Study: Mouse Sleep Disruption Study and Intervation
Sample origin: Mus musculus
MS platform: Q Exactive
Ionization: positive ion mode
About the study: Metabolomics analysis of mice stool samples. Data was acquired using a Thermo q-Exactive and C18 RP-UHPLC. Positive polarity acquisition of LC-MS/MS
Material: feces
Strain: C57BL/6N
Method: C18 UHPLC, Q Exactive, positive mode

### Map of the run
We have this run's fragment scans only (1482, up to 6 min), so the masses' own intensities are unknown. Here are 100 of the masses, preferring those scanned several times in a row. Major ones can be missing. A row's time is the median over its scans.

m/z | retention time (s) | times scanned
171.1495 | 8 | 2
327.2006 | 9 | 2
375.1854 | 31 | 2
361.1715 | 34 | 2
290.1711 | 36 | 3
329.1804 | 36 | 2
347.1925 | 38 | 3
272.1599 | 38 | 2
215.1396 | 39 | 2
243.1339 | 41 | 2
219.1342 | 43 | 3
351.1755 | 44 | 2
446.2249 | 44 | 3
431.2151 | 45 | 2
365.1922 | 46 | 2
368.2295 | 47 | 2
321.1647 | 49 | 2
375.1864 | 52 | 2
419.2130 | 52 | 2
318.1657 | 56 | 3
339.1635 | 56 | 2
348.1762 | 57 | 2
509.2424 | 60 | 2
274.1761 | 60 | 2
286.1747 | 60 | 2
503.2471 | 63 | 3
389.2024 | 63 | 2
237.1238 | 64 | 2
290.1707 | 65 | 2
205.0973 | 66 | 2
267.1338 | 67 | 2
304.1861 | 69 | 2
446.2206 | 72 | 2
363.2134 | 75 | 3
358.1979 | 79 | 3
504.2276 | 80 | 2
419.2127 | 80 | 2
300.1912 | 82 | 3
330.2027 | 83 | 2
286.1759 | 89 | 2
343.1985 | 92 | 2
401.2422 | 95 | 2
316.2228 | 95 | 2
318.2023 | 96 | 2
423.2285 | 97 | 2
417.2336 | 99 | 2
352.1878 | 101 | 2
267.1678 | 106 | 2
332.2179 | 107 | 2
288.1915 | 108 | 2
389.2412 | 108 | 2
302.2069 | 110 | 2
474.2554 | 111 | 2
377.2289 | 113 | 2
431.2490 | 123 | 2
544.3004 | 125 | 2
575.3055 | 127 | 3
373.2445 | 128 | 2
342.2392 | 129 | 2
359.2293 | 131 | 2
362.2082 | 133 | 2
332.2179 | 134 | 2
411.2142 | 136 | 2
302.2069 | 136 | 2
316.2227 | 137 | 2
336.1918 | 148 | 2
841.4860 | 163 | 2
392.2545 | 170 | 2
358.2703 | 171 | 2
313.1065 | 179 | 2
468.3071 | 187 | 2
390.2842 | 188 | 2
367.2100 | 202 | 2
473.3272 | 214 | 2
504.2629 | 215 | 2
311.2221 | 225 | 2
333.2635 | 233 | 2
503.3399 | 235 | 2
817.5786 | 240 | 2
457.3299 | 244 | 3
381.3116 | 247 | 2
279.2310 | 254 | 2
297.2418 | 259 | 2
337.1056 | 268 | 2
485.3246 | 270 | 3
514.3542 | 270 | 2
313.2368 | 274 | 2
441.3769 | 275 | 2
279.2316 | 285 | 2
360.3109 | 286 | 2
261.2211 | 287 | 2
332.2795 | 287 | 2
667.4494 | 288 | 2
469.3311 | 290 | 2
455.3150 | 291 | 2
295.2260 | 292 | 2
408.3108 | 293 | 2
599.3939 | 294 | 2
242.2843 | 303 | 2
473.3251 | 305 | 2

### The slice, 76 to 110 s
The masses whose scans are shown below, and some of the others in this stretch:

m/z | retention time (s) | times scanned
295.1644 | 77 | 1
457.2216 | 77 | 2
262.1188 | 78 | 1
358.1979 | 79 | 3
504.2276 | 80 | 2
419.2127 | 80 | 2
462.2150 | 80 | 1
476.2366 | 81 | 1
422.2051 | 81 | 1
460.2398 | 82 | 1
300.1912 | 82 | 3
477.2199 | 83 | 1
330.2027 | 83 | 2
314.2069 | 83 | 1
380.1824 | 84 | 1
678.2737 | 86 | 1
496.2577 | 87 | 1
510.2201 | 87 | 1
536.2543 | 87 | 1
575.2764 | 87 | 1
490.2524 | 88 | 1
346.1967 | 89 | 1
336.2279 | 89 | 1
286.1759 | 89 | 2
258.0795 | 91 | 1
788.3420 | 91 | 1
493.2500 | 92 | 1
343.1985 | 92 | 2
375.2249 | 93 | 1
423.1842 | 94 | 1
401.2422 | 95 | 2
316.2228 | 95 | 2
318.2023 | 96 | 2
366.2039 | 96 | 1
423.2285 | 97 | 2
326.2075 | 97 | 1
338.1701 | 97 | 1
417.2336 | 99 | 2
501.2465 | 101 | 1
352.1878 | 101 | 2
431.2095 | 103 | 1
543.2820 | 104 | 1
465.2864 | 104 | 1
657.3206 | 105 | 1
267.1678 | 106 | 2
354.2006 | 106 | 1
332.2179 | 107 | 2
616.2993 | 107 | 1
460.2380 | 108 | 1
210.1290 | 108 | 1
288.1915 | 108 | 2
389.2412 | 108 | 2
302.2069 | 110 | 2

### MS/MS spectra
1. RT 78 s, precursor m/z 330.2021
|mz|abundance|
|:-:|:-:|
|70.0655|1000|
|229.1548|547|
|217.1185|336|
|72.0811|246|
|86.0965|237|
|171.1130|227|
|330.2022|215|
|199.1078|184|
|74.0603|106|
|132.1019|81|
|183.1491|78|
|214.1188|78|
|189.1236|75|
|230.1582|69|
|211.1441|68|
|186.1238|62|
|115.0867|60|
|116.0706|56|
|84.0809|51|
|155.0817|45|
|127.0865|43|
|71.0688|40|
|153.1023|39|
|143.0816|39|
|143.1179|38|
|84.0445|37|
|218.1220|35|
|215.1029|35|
C15H28N3O5+; most likely C15H27N3O5 as [M+H]+. No structure assigned. Estimated probability 0.83.
Annotated peaks:
70.0655 C4H8N+
72.0811 C4H10N+
74.0603 C3H8NO+
84.0809 C5H10N+
86.0965 C5H12N+
115.0867 C5H11N2O+
116.0706 C5H10NO2+
127.0865 C6H11N2O+
132.1019 C6H14NO2+
155.0817 C7H11N2O2+
171.1130 C8H15N2O2+
183.1491 C10H19N2O+
186.1238 C8H16N3O2+
189.1236 C8H17N2O3+
199.1078 C9H15N2O3+
211.1441 C11H19N2O2+
214.1188 C9H16N3O3+
217.1185 C9H17N2O4+
229.1548 C11H21N2O3+
330.2022 C15H28N3O5+ precursor

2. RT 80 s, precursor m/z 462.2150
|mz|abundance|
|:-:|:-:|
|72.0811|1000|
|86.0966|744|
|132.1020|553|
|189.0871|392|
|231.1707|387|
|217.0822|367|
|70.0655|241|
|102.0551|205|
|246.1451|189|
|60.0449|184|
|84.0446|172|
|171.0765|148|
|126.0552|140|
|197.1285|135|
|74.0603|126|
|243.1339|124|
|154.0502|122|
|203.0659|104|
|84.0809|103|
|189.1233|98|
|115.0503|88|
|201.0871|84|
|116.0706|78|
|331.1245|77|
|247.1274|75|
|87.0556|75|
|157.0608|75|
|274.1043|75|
Best ion formula, uncertain: C24H32NO8+. This spectrum alone may not be enough to confirm it. Estimated probability 0.55.
Annotated peaks:
60.0449 C2H6NO+
70.0655 C4H8N+
72.0811 C4H10N+
74.0603 C3H8NO+
84.0446 C4H6NO+
84.0809 C5H10N+
86.0966 C5H12N+
102.0551 C4H8NO2+
116.0706 C5H10NO2+
126.0552 C6H8NO2+
132.1020 C6H14NO2+
154.0502 C7H8NO3+

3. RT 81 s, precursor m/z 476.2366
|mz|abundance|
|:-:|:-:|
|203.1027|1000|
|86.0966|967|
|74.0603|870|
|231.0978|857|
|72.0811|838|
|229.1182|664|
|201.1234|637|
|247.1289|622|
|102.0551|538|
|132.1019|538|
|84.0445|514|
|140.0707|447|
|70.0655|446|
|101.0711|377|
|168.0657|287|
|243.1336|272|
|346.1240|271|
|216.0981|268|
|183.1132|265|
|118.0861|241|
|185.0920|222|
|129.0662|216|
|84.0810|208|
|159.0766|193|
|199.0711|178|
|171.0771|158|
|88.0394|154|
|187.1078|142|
Best ion formula, uncertain: C19H34N5O9+. Estimated probability 0.53.
Annotated peaks:
70.0655 C4H8N+
72.0811 C4H10N+
74.0603 C3H8NO+
84.0445 C4H6NO+
84.0810 C5H10N+
86.0966 C5H12N+
88.0394 C3H6NO2+
101.0711 C4H9N2O+
102.0551 C4H8NO2+
118.0861 C5H12NO2+
129.0662 C5H9N2O2+
132.1019 C6H14NO2+
140.0707 C7H10NO2+
159.0766 C6H11N2O3+
168.0657 C8H10NO3+
171.0771 C7H11N2O3+
183.1132 C9H15N2O2+
185.0920 C8H13N2O3+
187.1078 C8H15N2O3+
199.0711 C8H11N2O4+
201.1234 C9H17N2O3+
203.1027 C8H15N2O4+
216.0981 C8H14N3O4+
229.1182 C10H17N2O4+
231.0978 C9H15N2O5+
243.1336 C11H19N2O4+
247.1289 C10H19N2O5+
346.1240 C13H20N3O8+

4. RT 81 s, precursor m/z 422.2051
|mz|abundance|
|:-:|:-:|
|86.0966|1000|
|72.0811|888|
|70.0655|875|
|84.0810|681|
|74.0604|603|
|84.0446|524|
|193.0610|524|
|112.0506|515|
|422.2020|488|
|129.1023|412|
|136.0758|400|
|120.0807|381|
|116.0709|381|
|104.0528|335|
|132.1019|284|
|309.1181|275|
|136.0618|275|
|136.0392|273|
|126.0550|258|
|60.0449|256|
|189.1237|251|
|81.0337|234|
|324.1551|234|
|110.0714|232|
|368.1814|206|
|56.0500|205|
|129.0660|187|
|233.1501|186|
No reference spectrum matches. No confident formula. Fragments with one fitting formula: 129.0660 C5H9N2O2+, 116.0709 C5H10NO2+, 86.0966 C5H12N+, 84.0810 C5H10N+, 84.0446 C4H6NO+, 74.0604 C3H8NO+, 72.0811 C4H10N+, 70.0655 C4H8N+, 60.0449 C2H6NO+, 56.0500 C3H6N+.

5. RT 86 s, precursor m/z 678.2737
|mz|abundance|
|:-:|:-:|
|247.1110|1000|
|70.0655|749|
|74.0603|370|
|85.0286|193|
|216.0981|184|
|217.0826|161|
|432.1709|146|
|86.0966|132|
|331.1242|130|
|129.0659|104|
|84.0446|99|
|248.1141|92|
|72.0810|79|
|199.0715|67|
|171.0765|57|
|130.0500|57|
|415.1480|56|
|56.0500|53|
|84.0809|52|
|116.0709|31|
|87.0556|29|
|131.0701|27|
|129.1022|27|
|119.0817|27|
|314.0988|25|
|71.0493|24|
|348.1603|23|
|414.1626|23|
C26H44N7O12S+; most likely C26H43N7O12S as [M+H]+. No structure assigned. Estimated probability 0.97.
Annotated peaks:
56.0500 C3H6N+
70.0655 C4H8N+
72.0810 C4H10N+
74.0603 C3H8NO+
84.0446 C4H6NO+
84.0809 C5H10N+
85.0286 C4H5O2+
86.0966 C5H12N+
129.0659 C5H9N2O2+
130.0500 C5H8NO3+
171.0765 C7H11N2O3+

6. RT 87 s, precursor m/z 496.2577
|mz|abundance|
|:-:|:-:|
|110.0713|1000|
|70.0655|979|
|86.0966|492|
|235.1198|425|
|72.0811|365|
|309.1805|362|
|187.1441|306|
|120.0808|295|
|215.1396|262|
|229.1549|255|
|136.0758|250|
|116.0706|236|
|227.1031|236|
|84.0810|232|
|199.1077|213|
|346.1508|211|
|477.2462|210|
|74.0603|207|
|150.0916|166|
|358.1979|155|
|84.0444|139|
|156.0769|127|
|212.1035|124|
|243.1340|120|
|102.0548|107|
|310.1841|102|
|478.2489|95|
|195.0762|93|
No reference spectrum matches. No confident formula. Fragments with one fitting formula: 116.0706 C5H10NO2+, 102.0548 C4H8NO2+, 86.0966 C5H12N+, 84.0810 C5H10N+, 84.0444 C4H6NO+, 74.0603 C3H8NO+, 72.0811 C4H10N+, 70.0655 C4H8N+.

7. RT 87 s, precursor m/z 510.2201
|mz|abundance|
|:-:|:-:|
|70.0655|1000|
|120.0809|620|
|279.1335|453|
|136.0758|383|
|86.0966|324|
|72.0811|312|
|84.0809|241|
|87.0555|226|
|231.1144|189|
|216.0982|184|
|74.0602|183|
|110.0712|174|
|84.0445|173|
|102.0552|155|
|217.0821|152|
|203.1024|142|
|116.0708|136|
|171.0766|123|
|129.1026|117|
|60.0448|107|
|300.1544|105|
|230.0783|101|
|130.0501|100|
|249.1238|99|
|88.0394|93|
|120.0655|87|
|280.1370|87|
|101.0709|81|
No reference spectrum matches. No confident formula. Fragments with one fitting formula: 130.0501 C5H8NO3+, 116.0708 C5H10NO2+, 102.0552 C4H8NO2+, 101.0709 C4H9N2O+, 88.0394 C3H6NO2+, 87.0555 C3H7N2O+, 86.0966 C5H12N+, 84.0809 C5H10N+, 84.0445 C4H6NO+, 74.0602 C3H8NO+, 72.0811 C4H10N+, 70.0655 C4H8N+, 60.0448 C2H6NO+.

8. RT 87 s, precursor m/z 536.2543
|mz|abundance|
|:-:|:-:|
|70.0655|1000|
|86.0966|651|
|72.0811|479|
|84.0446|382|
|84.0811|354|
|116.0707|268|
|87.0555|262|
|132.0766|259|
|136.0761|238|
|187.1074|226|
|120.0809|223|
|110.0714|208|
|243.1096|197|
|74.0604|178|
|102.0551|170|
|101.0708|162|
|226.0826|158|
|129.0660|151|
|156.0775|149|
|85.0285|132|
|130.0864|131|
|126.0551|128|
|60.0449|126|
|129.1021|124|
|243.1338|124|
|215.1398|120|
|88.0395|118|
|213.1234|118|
Best ion formula, uncertain: C21H38N5O11+. Another ion of the same compound would help confirm this. Estimated probability 0.50.
Annotated peaks:
60.0449 C2H6NO+
70.0655 C4H8N+
72.0811 C4H10N+
74.0604 C3H8NO+
84.0446 C4H6NO+
84.0811 C5H10N+
85.0285 C4H5O2+
86.0966 C5H12N+
87.0555 C3H7N2O+
88.0395 C3H6NO2+
101.0708 C4H9N2O+
102.0551 C4H8NO2+
110.0714 C5H8N3+
116.0707 C5H10NO2+
126.0551 C6H8NO2+
129.0660 C5H9N2O2+
129.1021 C6H13N2O+
130.0864 C6H12NO2+
132.0766 C4H10N3O2+
136.0761 C8H10NO+
156.0775 C6H10N3O2+
187.1074 C8H15N2O3+
213.1234 C10H17N2O3+
215.1398 C10H19N2O3+
226.0826 C9H12N3O4+
243.1096 C9H15N4O4+
243.1338 C11H19N2O4+

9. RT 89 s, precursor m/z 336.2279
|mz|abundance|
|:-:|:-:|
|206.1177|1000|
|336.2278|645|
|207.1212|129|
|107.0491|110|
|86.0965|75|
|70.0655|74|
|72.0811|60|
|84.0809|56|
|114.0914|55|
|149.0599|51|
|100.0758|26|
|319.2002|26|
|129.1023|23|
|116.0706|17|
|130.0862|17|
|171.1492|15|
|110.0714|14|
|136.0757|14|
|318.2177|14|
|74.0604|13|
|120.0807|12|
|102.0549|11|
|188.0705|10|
C18H30N3O3+; most likely C18H29N3O3 as [M+H]+. No structure assigned. Estimated probability 0.96. Likely class: Phenols.
Structure candidates for C18H29N3O3 [M+H]+, most likely first:
CC(=O)NCCCCNCCCNC(=O)CCc1ccc(O)cc1 (in silico): 22%
something else: 78%
Annotated peaks:
70.0655 C4H8N+
72.0811 C4H10N+
84.0809 C5H10N+
86.0965 C5H12N+
107.0491 C7H7O+
114.0914 C6H12NO+
149.0599 C9H9O2+
206.1177 C12H16NO2+
336.2278 C18H30N3O3+ precursor

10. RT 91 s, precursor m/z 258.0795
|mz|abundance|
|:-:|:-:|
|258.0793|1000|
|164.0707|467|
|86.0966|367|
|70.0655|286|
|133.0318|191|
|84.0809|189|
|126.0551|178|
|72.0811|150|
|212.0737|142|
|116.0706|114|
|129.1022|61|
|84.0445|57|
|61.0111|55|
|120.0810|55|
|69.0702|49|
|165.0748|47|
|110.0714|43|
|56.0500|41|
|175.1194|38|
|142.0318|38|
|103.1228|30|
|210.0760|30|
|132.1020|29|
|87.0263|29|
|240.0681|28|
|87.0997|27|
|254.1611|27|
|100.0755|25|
C11H16NO4S+; most likely C11H15NO4S as [M+H]+. No structure assigned. Estimated probability 0.86. Likely class: Carboxylic acids and derivatives.
Annotated peaks:
56.0500 C3H6N+
61.0111 C2H5S+
69.0702 C5H9+
70.0655 C4H8N+
72.0811 C4H10N+
84.0445 C4H6NO+
84.0809 C5H10N+
86.0966 C5H12N+
87.0263 C4H7S+
100.0755 C5H10NO+
116.0706 C5H10NO2+
126.0551 C6H8NO2+
133.0318 C5H9O2S+
142.0318 C6H8NOS+
164.0707 C9H10NO2+ (loss of C2H6O2S)
210.0760 C10H12NO4+ (loss of CH4S)
212.0737 C10H14NO2S+ (loss of CH2O2)
240.0681 C11H14NO3S+ (loss of H2O)
258.0793 C11H16NO4S+ precursor

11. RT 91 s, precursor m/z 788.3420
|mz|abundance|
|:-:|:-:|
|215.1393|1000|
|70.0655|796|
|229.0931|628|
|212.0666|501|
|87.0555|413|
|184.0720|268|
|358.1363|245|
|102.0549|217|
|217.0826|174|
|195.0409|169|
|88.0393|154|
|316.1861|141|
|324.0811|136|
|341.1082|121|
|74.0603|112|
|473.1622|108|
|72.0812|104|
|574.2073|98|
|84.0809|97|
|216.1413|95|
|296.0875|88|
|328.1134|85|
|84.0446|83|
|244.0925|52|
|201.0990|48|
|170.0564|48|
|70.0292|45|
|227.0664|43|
C31H50N9O15+; most likely C31H49N9O15 as [M+H]+. No structure assigned. Estimated probability 0.74.
Annotated peaks:
70.0292 C3H4NO+
70.0655 C4H8N+
72.0812 C4H10N+
74.0603 C3H8NO+
84.0446 C4H6NO+
84.0809 C5H10N+
87.0555 C3H7N2O+
88.0393 C3H6NO2+
102.0549 C4H8NO2+
170.0564 C6H8N3O3+
184.0720 C7H10N3O3+
201.0990 C7H13N4O3+
212.0666 C8H10N3O4+
215.1393 C10H19N2O3+
244.0925 C9H14N3O5+

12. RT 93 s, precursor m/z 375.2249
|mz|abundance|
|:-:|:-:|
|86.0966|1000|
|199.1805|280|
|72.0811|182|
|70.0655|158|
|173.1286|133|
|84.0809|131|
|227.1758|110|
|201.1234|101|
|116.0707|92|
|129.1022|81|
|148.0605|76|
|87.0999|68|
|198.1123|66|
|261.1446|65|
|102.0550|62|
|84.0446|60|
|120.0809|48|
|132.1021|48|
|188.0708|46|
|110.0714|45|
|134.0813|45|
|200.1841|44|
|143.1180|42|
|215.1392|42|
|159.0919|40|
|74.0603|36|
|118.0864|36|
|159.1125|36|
C16H31N4O6+; most likely C16H30N4O6 as [M+H]+. No structure assigned. Estimated probability 0.91. Likely class: Polypeptides.
Annotated peaks:
70.0655 C4H8N+
72.0811 C4H10N+
84.0446 C4H6NO+
84.0809 C5H10N+
86.0966 C5H12N+
102.0550 C4H8NO2+
110.0714 C5H8N3+
116.0707 C5H10NO2+
129.1022 C6H13N2O+
132.1021 C6H14NO2+
134.0813 C5H12NO3+
143.1180 C7H15N2O+
148.0605 C5H10NO4+
159.0919 C10H11N2+
173.1286 C8H17N2O2+
188.0708 C11H10NO2+
198.1123 C10H16NO3+
199.1805 C11H23N2O+
201.1234 C9H17N2O3+
215.1392 C10H19N2O3+
227.1758 C12H23N2O2+
261.1446 C11H21N2O5+

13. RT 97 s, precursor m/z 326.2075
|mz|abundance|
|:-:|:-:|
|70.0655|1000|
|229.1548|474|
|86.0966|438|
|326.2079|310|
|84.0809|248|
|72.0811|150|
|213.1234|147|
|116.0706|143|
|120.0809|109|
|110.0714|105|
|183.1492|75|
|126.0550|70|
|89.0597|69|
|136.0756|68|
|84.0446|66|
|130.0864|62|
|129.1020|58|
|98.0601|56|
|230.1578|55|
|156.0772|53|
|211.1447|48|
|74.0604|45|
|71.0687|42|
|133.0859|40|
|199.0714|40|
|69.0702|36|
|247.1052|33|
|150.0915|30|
C16H28N3O4+; most likely C16H27N3O4 as [M+H]+. No structure assigned. Estimated probability 0.91.
Structure candidates for C16H27N3O4 [M+H]+, most likely first:
Pro-Ile-Pro, CCC(C)C(NC(=O)C1CCCN1)C(=O)N1CCCC1C(=O)O: 39%
Pro-Leu-Pro, CC(C)CC(NC(=O)C1CCCN1)C(=O)N1CCCC1C(=O)O: 7%
Ile-Pro-Pro, CCC(C)C(N)C(=O)N1CCCC1C(=O)N1CCCC1C(=O)O: 4%
something else: 50%
Annotated peaks:
70.0655 C4H8N+
72.0811 C4H10N+
74.0604 C3H8NO+
84.0446 C4H6NO+
84.0809 C5H10N+
86.0966 C5H12N+
98.0601 C5H8NO+
110.0714 C5H8N3+
116.0706 C5H10NO2+
126.0550 C6H8NO2+
129.1020 C6H13N2O+
130.0864 C6H12NO2+
136.0756 C8H10NO+
156.0772 C6H10N3O2+
183.1492 C10H19N2O+
199.0714 C8H11N2O4+
211.1447 C11H19N2O2+
213.1234 C10H17N2O3+
229.1548 C11H21N2O3+ (loss of C5H7NO)
326.2079 C16H28N3O4+ precursor

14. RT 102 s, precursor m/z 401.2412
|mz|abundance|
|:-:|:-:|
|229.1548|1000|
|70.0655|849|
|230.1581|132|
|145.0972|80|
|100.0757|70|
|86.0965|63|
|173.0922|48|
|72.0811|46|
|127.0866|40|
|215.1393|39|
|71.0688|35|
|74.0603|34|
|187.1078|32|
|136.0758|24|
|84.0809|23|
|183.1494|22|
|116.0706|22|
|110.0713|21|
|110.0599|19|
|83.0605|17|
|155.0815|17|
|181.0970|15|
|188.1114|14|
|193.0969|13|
C18H33N4O6+; most likely C18H32N4O6 as [M+H]+. No structure assigned. Estimated probability 0.96.
Annotated peaks:
70.0655 C4H8N+
72.0811 C4H10N+
86.0965 C5H12N+
100.0757 C5H10NO+
145.0972 C6H13N2O2+
173.0922 C7H13N2O3+
229.1548 C11H21N2O3+

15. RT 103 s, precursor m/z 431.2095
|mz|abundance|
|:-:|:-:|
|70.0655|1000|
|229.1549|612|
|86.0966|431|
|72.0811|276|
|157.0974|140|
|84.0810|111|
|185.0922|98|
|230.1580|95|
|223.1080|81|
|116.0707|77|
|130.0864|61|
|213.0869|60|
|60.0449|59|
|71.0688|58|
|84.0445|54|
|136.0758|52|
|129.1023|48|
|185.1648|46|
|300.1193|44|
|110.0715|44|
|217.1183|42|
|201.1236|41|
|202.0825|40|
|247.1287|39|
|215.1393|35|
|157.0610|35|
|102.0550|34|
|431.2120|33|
C18H31N4O8+; most likely C18H30N4O8 as [M+H]+. No structure assigned. Estimated probability 0.99.
Annotated peaks:
60.0449 C2H6NO+
70.0655 C4H8N+
72.0811 C4H10N+
84.0445 C4H6NO+
84.0810 C5H10N+
86.0966 C5H12N+
110.0715 C5H8N3+
116.0707 C5H10NO2+
129.1023 C6H13N2O+
130.0864 C6H12NO2+
136.0758 C8H10NO+
157.0974 C7H13N2O2+
185.0922 C8H13N2O3+
185.1648 C10H21N2O+
201.1236 C9H17N2O3+
202.0825 C7H12N3O4+
213.0869 C9H13N2O4+
217.1183 C9H17N2O4+
223.1080 C11H15N2O3+
229.1549 C11H21N2O3+
300.1193 C12H18N3O6+
431.2120 C18H31N4O8+ precursor

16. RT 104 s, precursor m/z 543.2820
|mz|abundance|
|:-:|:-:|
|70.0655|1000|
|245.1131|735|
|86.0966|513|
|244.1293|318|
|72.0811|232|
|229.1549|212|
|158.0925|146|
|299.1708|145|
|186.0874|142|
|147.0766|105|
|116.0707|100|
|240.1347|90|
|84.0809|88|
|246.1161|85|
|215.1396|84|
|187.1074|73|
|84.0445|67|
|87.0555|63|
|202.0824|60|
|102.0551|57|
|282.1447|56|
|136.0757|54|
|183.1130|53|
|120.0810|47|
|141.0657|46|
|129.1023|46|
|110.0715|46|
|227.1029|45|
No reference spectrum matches. No confident formula. Fragments with one fitting formula: 116.0707 C5H10NO2+, 102.0551 C4H8NO2+, 87.0555 C3H7N2O+, 86.0966 C5H12N+, 84.0809 C5H10N+, 84.0445 C4H6NO+, 72.0811 C4H10N+, 70.0655 C4H8N+.

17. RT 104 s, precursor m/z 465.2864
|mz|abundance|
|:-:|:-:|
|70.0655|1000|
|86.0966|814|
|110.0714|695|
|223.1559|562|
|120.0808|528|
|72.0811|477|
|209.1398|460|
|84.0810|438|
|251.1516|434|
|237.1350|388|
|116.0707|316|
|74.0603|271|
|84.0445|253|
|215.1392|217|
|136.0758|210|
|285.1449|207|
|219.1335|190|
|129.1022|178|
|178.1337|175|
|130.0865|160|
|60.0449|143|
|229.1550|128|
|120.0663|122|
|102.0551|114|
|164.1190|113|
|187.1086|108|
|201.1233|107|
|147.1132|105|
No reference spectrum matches. Formula candidates: C27H37N4O3+ 0.09. Fragments with one fitting formula: 116.0707 C5H10NO2+, 102.0551 C4H8NO2+, 86.0966 C5H12N+, 84.0810 C5H10N+, 84.0445 C4H6NO+, 74.0603 C3H8NO+, 72.0811 C4H10N+, 70.0655 C4H8N+, 60.0449 C2H6NO+.

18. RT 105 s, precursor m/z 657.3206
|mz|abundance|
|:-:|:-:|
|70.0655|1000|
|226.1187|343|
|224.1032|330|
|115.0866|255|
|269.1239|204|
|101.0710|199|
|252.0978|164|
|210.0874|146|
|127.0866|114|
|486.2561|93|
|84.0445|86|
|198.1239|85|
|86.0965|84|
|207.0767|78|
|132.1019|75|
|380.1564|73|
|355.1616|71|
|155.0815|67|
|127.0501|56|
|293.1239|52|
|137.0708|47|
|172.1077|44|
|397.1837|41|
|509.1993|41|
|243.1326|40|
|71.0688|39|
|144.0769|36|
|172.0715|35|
C27H45N8O11+; most likely C27H44N8O11 as [M+H]+. No structure assigned. Estimated probability 0.94. Likely class: Polypeptides.
Annotated peaks:
70.0655 C4H8N+
84.0445 C4H6NO+
86.0965 C5H12N+
101.0710 C4H9N2O+
115.0866 C5H11N2O+
127.0501 C5H7N2O2+
127.0866 C6H11N2O+
132.1019 C6H14NO2+
137.0708 C7H9N2O+
155.0815 C7H11N2O2+
172.1077 C7H14N3O2+
198.1239 C9H16N3O2+
207.0767 C10H11N2O3+
210.0874 C9H12N3O3+
224.1032 C10H14N3O3+
226.1187 C10H16N3O3+
486.2561 C21H36N5O8+

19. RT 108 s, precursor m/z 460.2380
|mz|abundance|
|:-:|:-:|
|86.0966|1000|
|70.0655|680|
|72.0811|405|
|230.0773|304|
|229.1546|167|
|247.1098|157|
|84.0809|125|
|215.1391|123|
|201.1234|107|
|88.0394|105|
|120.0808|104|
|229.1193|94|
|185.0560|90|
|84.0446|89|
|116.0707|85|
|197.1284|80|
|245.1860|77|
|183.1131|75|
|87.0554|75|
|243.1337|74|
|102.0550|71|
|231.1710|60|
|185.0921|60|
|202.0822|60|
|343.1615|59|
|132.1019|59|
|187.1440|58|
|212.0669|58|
C19H34N5O8+; most likely C19H33N5O8 as [M+H]+. No structure assigned. Estimated probability 0.96.
Annotated peaks:
70.0655 C4H8N+
72.0811 C4H10N+
84.0446 C4H6NO+
84.0809 C5H10N+
86.0966 C5H12N+
87.0554 C3H7N2O+
88.0394 C3H6NO2+
102.0550 C4H8NO2+
116.0707 C5H10NO2+
132.1019 C6H14NO2+
183.1131 C9H15N2O2+
185.0560 C7H9N2O4+
185.0921 C8H13N2O3+
187.1440 C9H19N2O2+
197.1284 C10H17N2O2+
201.1234 C9H17N2O3+
202.0822 C7H12N3O4+
212.0669 C8H10N3O4+
215.1391 C10H19N2O3+
229.1193 C10H17N2O4+
229.1546 C11H21N2O3+
230.0773 C8H12N3O5+
231.1710 C11H23N2O3+
243.1337 C11H19N2O4+
245.1860 C12H25N2O3+
247.1098 C16H13N3+•
343.1615 C14H23N4O6+

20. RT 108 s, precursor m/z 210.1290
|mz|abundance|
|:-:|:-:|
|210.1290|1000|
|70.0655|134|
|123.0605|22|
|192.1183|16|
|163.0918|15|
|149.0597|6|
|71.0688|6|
C12H17FNO+; most likely C12H16FNO as [M+H]+. No structure assigned. Estimated probability 0.92.
Structure candidates for C12H16FNO [M+H]+, most likely first:
[(3S,4R)-4-(4-fluorophenyl)piperidin-3-yl]methanol, OCC1CNCCC1c1ccc(F)cc1: 18%
something else: 82%
Annotated peaks:
70.0655 C4H8N+
123.0605 C8H8F+ (loss of C4H9NO)
163.0918 C11H12F+ (loss of CH5NO)
192.1183 C12H15FN+ (loss of H2O)
210.1290 C12H17FNO+ precursor

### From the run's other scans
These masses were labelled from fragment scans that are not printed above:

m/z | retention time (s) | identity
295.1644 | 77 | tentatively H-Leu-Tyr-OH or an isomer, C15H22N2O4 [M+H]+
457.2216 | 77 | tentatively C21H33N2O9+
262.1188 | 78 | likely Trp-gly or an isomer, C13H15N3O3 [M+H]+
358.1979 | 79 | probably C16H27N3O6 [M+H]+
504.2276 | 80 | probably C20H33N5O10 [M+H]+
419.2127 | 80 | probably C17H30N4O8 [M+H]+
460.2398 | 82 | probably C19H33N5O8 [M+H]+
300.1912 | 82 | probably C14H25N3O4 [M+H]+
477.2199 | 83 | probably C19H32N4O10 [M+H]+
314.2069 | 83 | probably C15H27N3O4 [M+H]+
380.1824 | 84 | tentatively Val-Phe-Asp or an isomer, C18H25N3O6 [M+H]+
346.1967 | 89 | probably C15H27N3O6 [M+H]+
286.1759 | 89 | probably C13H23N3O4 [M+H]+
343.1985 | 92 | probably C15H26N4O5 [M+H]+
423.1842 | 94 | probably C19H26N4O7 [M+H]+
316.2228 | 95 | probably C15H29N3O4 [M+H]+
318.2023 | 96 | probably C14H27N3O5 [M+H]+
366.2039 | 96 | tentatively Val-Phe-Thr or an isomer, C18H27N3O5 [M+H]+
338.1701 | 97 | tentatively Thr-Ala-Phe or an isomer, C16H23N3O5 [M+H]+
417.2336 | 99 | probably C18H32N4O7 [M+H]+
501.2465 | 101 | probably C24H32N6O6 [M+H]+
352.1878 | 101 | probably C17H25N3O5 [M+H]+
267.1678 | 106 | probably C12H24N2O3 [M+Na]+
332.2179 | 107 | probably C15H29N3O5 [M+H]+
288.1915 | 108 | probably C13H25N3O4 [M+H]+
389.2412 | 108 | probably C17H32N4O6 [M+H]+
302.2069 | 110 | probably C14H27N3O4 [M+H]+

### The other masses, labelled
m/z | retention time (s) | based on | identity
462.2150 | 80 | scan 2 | tentatively C24H32NO8+
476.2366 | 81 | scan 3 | tentatively C19H34N5O9+
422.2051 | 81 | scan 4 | unlabelled
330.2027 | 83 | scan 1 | probably C15H27N3O5 [M+H]+
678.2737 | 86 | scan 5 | probably C26H43N7O12S [M+H]+
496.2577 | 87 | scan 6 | unlabelled
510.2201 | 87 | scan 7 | unlabelled
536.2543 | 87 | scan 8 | tentatively C21H38N5O11+
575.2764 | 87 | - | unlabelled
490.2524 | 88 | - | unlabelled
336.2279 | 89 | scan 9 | probably C18H29N3O3 [M+H]+
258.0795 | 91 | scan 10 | probably C11H15NO4S [M+H]+
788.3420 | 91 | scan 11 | probably C31H49N9O15 [M+H]+
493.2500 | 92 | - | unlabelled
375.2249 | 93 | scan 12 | probably C16H30N4O6 [M+H]+
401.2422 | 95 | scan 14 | probably C18H32N4O6 [M+H]+
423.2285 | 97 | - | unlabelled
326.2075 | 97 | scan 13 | probably C16H27N3O4 [M+H]+
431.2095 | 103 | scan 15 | probably C18H30N4O8 [M+H]+
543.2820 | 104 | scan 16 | unlabelled
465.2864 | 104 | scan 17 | unlabelled
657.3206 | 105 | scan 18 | probably C27H44N8O11 [M+H]+
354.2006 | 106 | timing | probably [M+Na]+ of the molecule that gives 332.2179 (C15H29N3O5)
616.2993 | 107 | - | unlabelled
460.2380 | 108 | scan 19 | probably C19H33N5O8 [M+H]+
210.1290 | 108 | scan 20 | probably C12H16FNO [M+H]+

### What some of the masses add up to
- At 107 s, 2 masses probably come from one molecule, C15H29N3O5: 332.2179 [M+H]+ and 354.2006 [M+Na]+.